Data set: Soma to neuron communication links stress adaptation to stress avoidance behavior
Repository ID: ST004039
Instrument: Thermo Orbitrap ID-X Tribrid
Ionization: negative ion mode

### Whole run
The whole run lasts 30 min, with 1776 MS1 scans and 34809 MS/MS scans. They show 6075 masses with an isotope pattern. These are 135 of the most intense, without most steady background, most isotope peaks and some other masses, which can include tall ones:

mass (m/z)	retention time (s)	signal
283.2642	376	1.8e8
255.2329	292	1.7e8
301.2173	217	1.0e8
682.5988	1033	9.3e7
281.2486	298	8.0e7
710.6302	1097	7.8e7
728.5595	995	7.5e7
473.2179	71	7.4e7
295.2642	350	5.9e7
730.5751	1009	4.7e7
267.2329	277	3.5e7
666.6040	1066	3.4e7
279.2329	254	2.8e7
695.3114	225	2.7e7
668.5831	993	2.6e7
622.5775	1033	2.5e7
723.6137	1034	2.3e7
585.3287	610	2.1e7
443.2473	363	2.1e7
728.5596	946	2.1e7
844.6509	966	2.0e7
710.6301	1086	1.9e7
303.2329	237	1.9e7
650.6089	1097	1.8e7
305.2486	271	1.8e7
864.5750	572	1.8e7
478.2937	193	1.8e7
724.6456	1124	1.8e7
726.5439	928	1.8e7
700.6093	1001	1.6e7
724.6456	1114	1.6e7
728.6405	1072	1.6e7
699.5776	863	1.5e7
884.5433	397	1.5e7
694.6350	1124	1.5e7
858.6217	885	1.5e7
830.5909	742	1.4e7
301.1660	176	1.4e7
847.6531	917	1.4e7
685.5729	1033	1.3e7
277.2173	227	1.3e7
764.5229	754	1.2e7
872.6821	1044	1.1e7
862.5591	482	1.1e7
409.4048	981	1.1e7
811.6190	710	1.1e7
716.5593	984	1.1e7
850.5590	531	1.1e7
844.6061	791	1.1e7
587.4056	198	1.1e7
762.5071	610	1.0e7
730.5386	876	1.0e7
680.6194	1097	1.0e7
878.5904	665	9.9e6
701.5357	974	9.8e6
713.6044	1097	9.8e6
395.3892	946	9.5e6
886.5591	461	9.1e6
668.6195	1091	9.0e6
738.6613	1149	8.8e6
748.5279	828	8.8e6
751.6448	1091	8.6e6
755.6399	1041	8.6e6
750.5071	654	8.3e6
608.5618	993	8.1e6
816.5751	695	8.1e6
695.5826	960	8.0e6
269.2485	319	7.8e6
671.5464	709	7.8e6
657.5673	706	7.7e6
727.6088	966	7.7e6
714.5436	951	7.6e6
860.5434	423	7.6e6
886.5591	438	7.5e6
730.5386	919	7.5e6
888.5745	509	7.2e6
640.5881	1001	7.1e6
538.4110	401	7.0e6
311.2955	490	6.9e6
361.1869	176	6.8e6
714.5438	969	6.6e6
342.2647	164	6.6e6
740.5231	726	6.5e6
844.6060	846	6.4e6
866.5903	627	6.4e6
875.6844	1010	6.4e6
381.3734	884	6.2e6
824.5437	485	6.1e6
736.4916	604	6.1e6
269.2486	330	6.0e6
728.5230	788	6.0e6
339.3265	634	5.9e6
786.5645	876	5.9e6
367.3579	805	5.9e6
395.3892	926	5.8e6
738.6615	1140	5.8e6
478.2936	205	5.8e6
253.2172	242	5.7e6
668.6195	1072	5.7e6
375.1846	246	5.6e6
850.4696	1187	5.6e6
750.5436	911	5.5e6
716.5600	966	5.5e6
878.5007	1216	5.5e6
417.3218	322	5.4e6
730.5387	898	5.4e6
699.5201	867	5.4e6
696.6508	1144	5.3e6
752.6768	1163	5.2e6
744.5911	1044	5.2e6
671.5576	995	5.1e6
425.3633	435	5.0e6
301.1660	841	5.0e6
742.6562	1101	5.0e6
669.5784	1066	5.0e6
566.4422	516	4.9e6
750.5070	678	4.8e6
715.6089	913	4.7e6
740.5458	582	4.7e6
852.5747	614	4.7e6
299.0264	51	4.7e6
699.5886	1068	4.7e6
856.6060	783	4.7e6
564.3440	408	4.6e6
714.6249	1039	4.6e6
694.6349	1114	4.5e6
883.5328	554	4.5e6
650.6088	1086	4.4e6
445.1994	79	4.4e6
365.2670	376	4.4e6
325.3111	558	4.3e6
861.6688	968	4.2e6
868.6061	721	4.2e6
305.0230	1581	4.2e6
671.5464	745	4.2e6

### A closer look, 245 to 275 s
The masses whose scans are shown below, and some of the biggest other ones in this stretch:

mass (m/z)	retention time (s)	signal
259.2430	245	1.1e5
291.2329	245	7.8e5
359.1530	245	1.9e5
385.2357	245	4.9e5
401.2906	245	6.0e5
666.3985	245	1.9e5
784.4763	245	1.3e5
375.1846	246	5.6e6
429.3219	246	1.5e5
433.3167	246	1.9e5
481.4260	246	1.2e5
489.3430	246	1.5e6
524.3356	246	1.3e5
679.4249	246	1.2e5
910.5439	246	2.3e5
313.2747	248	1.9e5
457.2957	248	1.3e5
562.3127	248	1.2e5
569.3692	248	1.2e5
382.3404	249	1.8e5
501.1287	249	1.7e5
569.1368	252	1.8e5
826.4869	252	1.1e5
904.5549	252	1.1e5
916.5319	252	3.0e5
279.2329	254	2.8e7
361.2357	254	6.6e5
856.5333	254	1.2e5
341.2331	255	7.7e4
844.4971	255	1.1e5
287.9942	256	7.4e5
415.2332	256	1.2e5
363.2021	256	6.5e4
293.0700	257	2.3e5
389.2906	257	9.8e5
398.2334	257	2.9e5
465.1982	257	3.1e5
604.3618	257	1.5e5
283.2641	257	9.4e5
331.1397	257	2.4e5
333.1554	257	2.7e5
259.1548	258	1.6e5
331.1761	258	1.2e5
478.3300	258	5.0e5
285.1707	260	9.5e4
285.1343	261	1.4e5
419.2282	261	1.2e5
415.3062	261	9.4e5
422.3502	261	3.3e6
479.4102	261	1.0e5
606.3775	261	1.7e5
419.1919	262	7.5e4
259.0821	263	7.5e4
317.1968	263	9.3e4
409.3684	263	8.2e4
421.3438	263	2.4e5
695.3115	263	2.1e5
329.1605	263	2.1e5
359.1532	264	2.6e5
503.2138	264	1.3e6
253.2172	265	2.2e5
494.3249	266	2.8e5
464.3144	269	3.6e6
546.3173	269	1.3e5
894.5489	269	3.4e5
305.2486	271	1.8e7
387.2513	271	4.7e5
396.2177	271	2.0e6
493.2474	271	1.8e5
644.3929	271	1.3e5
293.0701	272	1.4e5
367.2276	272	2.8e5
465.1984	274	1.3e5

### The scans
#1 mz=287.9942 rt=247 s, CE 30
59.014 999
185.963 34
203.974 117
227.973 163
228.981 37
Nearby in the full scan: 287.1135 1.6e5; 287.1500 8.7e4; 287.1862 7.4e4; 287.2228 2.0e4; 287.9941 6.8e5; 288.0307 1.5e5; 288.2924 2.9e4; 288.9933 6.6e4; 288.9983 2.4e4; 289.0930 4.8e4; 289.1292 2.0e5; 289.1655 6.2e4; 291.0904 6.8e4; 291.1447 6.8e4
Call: Mass differences fit C2H4O2 to 227.973. Candidate ion formulas, none certain: C8H8N3O5P2-, score 0.31. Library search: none.

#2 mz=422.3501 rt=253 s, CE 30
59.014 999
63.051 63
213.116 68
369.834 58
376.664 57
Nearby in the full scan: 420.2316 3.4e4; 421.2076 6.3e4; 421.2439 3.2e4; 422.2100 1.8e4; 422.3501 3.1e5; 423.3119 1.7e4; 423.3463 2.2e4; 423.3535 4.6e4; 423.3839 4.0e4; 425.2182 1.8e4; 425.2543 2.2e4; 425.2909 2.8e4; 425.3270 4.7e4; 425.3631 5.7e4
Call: No formula scored well. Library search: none.

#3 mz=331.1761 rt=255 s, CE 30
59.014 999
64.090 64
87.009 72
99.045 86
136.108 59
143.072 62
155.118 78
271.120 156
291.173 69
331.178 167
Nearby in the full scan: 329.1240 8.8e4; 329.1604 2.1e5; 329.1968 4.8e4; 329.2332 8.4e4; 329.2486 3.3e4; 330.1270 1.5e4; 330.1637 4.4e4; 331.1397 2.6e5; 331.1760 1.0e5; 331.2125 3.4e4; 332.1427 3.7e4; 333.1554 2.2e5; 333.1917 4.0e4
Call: Composition C16H27O7-; not identified further.
Annotated peaks:
  59.014: C2H3O2-
  87.009: C3H3O3-
  99.045: C5H7O2-
  143.072: C7H11O3-
  271.120: C13H19O6-
  331.178: precursor

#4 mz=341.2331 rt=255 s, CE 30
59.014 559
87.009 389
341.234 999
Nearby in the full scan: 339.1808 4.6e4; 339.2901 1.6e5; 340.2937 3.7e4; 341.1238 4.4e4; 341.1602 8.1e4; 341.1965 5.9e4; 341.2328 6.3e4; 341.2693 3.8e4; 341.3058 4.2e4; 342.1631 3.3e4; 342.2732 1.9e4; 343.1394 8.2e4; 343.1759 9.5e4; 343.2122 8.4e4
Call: Composition C19H33O5-; not identified further.
Annotated peaks:
  59.014: C2H3O2-
  87.009: C3H3O3-
  341.234: precursor

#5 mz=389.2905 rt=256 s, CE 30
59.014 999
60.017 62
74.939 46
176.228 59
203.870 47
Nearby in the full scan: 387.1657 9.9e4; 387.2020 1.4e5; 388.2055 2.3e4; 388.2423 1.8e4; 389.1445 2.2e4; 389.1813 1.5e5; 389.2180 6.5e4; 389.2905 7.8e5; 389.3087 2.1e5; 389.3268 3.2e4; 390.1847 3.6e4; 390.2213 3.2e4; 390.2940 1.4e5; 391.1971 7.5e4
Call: Composition C21H41O6-; not identified further.
Annotated peaks:
  59.014: C2H3O2-

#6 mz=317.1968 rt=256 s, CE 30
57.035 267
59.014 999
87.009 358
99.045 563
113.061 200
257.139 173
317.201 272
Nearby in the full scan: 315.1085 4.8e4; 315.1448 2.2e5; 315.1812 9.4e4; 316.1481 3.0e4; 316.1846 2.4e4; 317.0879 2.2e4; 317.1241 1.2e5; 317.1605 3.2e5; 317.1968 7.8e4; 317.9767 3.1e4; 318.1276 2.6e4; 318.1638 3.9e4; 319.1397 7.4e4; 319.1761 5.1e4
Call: Composition C16H29O6-; not identified further.
Annotated peaks:
  57.035: C3H5O-
  59.014: C2H3O2-
  87.009: C3H3O3-
  99.045: C5H7O2-
  113.061: C6H9O2-
  257.139: C13H21O5-
  317.201: precursor

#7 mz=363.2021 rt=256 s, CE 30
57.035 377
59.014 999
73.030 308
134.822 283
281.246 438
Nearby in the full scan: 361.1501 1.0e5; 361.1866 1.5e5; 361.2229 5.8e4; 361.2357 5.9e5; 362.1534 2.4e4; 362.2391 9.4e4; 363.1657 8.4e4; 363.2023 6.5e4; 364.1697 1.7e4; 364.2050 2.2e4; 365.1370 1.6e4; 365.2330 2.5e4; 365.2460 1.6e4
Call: Composition C17H31O8-; not identified further.
Annotated peaks:
  57.035: C3H5O-
  59.014: C2H3O2-
  73.030: C3H5O2-

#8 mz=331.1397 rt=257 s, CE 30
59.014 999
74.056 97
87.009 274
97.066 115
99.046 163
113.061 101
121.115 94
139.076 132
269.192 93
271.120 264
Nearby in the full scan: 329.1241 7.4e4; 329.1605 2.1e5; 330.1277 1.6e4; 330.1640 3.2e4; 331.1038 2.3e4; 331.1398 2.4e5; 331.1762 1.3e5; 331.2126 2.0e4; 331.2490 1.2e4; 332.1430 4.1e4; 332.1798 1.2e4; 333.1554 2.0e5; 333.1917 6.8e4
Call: Composition C15H23O8-; not identified further.
Annotated peaks:
  59.014: C2H3O2-
  87.009: C3H3O3-
  97.066: C6H9O-
  99.046: C5H7O2-
  113.061: C6H9O2-
  139.076: C8H11O2-

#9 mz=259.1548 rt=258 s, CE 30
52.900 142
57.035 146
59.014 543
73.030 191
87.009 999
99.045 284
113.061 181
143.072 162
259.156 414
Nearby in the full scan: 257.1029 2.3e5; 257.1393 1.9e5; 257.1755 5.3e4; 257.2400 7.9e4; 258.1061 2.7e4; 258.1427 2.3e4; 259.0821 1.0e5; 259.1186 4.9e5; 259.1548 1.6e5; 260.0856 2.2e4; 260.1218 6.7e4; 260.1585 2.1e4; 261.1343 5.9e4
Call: Composition C13H23O5-; not identified further.
Annotated peaks:
  57.035: C3H5O-
  59.014: C2H3O2-
  73.030: C3H5O2-
  87.009: C3H3O3-
  99.045: C5H7O2-
  113.061: C6H9O2-
  143.072: C7H11O3-
  259.156: precursor

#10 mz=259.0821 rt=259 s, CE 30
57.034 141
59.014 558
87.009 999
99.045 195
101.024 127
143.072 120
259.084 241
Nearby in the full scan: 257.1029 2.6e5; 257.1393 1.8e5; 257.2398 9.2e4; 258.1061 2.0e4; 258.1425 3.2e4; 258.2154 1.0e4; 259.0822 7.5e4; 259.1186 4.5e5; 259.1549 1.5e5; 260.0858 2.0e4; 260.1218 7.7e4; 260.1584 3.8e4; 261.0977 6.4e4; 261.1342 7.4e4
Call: Composition C11H15O7-; not identified further.
Annotated peaks:
  57.034: C3H5O-
  59.014: C2H3O2-
  87.009: C3H3O3-
  99.045: C5H7O2-
  101.024: C4H5O3-
  143.072: C7H11O3-
  259.084: precursor

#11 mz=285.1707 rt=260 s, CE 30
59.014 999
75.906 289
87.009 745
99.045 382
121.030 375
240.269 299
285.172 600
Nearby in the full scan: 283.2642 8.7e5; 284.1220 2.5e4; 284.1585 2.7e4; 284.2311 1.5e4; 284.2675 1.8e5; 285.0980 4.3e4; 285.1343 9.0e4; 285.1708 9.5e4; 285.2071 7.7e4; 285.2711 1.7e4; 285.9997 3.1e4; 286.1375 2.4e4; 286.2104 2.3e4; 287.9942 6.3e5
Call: Composition C15H25O5-; not identified further.
Annotated peaks:
  59.014: C2H3O2-
  87.009: C3H3O3-
  99.045: C5H7O2-
  121.030: C7H5O2-
  285.172: precursor

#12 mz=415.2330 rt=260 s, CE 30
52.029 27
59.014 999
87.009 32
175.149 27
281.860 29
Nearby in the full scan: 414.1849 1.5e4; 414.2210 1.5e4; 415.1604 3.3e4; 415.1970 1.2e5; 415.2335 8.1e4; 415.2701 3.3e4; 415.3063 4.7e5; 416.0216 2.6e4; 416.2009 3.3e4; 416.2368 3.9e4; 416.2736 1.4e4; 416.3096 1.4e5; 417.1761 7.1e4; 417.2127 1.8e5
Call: Composition C21H35O8-; not identified further.
Annotated peaks:
  59.014: C2H3O2-

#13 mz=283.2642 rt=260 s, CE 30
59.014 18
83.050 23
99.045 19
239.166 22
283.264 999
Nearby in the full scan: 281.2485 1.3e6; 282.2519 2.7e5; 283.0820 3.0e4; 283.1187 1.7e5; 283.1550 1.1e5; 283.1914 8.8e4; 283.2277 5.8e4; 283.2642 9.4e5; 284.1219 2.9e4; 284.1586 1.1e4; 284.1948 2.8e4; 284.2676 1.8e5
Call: Composition C18H35O2-; not identified further.
Annotated peaks:
  59.014: C2H3O2-
  83.050: C5H7O-
  99.045: C5H7O2-
  283.264: precursor

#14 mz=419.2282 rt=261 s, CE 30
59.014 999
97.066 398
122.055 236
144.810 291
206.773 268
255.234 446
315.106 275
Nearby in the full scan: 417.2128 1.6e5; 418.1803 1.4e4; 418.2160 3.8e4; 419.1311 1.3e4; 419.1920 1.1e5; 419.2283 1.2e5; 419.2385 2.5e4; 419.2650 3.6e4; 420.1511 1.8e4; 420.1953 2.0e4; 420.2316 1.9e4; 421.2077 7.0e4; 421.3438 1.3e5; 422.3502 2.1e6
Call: Best ion formula, uncertain: C20H35O9-. The spectrum may be mixed.
Annotated peaks:
  59.014: C2H3O2-
  97.066: C6H9O-
  255.234: C16H31O2-

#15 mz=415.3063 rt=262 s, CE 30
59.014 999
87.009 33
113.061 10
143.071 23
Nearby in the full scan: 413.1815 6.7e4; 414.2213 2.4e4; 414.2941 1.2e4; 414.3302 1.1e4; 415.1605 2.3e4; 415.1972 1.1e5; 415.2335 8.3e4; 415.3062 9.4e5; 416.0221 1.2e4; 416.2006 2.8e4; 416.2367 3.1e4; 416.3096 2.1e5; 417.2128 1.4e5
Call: Composition C23H43O6-; not identified further.
Annotated peaks:
  59.014: C2H3O2-

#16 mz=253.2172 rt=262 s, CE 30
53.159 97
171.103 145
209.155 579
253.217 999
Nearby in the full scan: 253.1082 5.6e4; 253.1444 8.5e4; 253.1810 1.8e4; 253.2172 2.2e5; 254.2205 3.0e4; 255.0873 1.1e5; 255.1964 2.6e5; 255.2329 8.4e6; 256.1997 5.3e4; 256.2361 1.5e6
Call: Likely the lipid FA 16:1 (C16H30O2, [M-H]-).
Annotated peaks:
  209.155: C13H21O2-
  253.217: precursor

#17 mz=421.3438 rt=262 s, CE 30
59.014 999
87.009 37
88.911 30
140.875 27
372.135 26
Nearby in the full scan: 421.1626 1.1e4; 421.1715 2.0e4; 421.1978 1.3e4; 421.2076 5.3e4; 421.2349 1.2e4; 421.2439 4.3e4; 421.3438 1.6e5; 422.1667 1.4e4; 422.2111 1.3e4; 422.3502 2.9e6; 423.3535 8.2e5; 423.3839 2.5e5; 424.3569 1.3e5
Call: No formula scored well. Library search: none.

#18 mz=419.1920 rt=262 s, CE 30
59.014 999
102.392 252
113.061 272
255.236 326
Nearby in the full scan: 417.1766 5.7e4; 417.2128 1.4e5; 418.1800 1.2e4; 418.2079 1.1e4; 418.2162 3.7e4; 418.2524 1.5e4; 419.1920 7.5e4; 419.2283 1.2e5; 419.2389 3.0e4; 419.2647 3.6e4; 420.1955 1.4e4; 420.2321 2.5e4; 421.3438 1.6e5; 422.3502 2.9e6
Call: Best ion formula, uncertain: C19H31O10-. A better scan would help confirm this. The spectrum may be mixed.
Annotated peaks:
  59.014: C2H3O2-
  113.061: C6H9O2-

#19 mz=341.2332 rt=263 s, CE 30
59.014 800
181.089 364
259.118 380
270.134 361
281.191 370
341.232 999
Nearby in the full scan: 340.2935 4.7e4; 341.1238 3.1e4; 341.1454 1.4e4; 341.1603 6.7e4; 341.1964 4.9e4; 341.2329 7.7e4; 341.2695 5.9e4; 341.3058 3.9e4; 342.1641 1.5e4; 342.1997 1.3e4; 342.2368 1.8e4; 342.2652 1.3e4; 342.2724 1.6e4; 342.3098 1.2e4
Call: Best ion formula, uncertain: C19H33O5-. A better scan would help confirm this. The spectrum may be mixed.

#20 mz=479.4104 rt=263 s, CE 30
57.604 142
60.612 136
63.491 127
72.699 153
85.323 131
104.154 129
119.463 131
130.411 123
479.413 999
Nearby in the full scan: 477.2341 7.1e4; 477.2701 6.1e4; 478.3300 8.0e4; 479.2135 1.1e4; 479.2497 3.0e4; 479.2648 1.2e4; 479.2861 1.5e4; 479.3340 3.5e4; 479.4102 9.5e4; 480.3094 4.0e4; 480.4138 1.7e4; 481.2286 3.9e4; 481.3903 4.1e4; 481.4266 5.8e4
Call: Best ion formula, uncertain: C30H55O4-. This ion alone may not settle the call. The spectrum may be mixed.

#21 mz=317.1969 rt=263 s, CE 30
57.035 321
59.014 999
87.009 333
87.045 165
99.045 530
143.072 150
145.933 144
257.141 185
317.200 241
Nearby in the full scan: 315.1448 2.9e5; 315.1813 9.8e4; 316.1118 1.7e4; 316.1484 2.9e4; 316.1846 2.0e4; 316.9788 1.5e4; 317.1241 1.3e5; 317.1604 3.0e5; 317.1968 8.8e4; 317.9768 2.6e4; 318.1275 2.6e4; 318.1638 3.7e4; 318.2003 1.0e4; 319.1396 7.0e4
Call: Composition C16H29O6-; not identified further.
Annotated peaks:
  57.035: C3H5O-
  59.014: C2H3O2-
  87.009: C3H3O3-
  87.045: C4H7O2-
  99.045: C5H7O2-
  143.072: C7H11O3-
  317.200: precursor

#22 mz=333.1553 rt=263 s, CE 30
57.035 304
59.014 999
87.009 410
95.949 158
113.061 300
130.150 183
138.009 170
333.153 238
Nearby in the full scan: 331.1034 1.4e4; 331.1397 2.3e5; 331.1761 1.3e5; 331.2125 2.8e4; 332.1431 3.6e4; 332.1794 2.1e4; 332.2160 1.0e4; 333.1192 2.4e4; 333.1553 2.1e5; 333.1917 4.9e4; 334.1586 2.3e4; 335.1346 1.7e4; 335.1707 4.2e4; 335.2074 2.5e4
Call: Best ion formula, uncertain: C15H25O8-.
Annotated peaks:
  57.035: C3H5O-
  59.014: C2H3O2-
  87.009: C3H3O3-
  113.061: C6H9O2-
  333.153: precursor

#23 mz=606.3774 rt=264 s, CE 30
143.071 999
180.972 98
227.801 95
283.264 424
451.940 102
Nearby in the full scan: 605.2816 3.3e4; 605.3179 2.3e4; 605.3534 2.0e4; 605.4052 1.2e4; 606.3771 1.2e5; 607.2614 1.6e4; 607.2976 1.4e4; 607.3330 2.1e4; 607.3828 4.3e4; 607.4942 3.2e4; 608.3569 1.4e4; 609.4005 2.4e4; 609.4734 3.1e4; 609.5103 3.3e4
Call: Tentatively the lipid PE 25:1;O (C30H58NO9P, [M-H]-). A better scan would help confirm this.
Annotated peaks:
  143.071: C7H11O3-
  283.264: C18H35O2-

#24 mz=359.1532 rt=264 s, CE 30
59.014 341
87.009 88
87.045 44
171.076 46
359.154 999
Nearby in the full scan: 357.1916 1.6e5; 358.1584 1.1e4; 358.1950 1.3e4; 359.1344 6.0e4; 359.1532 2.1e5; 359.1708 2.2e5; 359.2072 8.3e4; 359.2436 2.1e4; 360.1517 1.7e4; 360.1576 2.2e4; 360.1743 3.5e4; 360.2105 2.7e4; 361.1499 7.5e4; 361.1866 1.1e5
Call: Best ion formula, uncertain: C17H25O8-. What was isolated is the M+2 isotope of that ion. The spectrum may be mixed.

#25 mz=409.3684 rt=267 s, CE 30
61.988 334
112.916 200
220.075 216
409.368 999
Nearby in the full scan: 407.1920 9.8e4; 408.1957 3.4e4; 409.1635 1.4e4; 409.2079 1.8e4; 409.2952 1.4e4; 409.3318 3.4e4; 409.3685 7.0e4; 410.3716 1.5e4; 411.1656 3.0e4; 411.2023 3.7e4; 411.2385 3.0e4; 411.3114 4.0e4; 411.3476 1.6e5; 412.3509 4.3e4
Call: Best ion formula, uncertain: C26H49O3-. This ion alone may not settle the call. The spectrum may be mixed.

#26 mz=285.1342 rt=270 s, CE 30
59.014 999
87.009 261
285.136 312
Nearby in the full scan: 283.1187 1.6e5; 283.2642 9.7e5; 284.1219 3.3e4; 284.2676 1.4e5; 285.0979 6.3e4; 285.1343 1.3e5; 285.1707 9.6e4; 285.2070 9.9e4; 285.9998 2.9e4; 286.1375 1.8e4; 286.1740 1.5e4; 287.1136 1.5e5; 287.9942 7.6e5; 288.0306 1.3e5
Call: Composition C14H21O6-; not identified further.
Annotated peaks:
  59.014: C2H3O2-
  87.009: C3H3O3-
  285.136: precursor

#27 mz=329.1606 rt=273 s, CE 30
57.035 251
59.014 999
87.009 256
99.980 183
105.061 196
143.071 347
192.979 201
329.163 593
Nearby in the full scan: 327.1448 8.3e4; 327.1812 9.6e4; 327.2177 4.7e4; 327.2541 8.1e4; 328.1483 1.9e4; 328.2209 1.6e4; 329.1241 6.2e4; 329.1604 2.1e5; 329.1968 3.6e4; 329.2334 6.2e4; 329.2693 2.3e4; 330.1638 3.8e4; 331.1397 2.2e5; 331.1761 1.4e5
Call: Composition C16H25O7-; not identified further.
Annotated peaks:
  57.035: C3H5O-
  59.014: C2H3O2-
  87.009: C3H3O3-
  99.980: C3O4-•
  143.071: C7H11O3-
  329.163: precursor

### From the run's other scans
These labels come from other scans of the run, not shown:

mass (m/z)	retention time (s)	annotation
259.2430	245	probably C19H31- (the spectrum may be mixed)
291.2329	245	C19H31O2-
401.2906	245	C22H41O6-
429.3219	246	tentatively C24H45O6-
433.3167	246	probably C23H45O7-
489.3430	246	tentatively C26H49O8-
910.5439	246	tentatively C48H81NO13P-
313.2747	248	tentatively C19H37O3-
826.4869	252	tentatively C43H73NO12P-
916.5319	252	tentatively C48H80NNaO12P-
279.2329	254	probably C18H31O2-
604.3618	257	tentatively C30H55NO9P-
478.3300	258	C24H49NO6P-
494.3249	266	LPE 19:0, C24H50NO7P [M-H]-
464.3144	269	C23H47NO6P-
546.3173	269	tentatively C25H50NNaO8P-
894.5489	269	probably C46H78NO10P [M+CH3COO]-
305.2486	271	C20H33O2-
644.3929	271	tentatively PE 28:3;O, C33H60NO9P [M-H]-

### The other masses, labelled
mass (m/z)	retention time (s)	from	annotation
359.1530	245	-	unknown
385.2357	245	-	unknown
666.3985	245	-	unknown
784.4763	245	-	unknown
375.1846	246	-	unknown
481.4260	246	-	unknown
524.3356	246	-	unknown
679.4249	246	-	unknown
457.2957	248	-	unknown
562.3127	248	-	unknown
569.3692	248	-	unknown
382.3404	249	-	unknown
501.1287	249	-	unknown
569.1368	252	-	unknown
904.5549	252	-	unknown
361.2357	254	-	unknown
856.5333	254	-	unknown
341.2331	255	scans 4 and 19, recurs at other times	C19H33O5- (perhaps background, or a peak's tail)
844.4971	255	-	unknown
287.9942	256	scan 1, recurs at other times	unknown (perhaps background, or a peak's tail)
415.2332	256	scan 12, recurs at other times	C21H35O8- (perhaps background, or a peak's tail)
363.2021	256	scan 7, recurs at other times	C17H31O8- (perhaps background, or a peak's tail)
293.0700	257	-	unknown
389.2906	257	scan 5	C21H41O6-
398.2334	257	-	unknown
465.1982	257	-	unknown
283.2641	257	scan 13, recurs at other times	C18H35O2- (perhaps background, or a peak's tail)
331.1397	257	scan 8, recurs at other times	C15H23O8- (perhaps background, or a peak's tail)
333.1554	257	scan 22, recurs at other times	tentatively C15H25O8- (perhaps background, or a peak's tail)
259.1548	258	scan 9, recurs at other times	C13H23O5- (perhaps background, or a peak's tail)
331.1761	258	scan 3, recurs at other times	C16H27O7- (perhaps background, or a peak's tail)
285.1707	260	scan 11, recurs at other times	C15H25O5- (perhaps background, or a peak's tail)
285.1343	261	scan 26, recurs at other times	C14H21O6- (perhaps background, or a peak's tail)
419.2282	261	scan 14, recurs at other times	tentatively C20H35O9- (the spectrum may be mixed) (perhaps background, or a peak's tail)
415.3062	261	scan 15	C23H43O6-
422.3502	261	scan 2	unknown
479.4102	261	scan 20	tentatively C30H55O4- (the spectrum may be mixed)
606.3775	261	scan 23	tentatively PE 25:1;O, C30H58NO9P [M-H]-
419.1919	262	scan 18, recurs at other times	tentatively C19H31O10- (the spectrum may be mixed) (perhaps background, or a peak's tail)
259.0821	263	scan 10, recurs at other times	C11H15O7- (perhaps background, or a peak's tail)
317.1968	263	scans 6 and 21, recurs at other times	C16H29O6- (perhaps background, or a peak's tail)
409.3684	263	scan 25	tentatively C26H49O3- (the spectrum may be mixed)
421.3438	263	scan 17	unknown
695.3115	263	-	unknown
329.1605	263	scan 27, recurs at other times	C16H25O7- (perhaps background, or a peak's tail)
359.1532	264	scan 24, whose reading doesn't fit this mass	unknown
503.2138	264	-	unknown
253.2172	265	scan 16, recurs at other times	likely FA 16:1, C16H30O2 [M-H]- (perhaps background, or a peak's tail)
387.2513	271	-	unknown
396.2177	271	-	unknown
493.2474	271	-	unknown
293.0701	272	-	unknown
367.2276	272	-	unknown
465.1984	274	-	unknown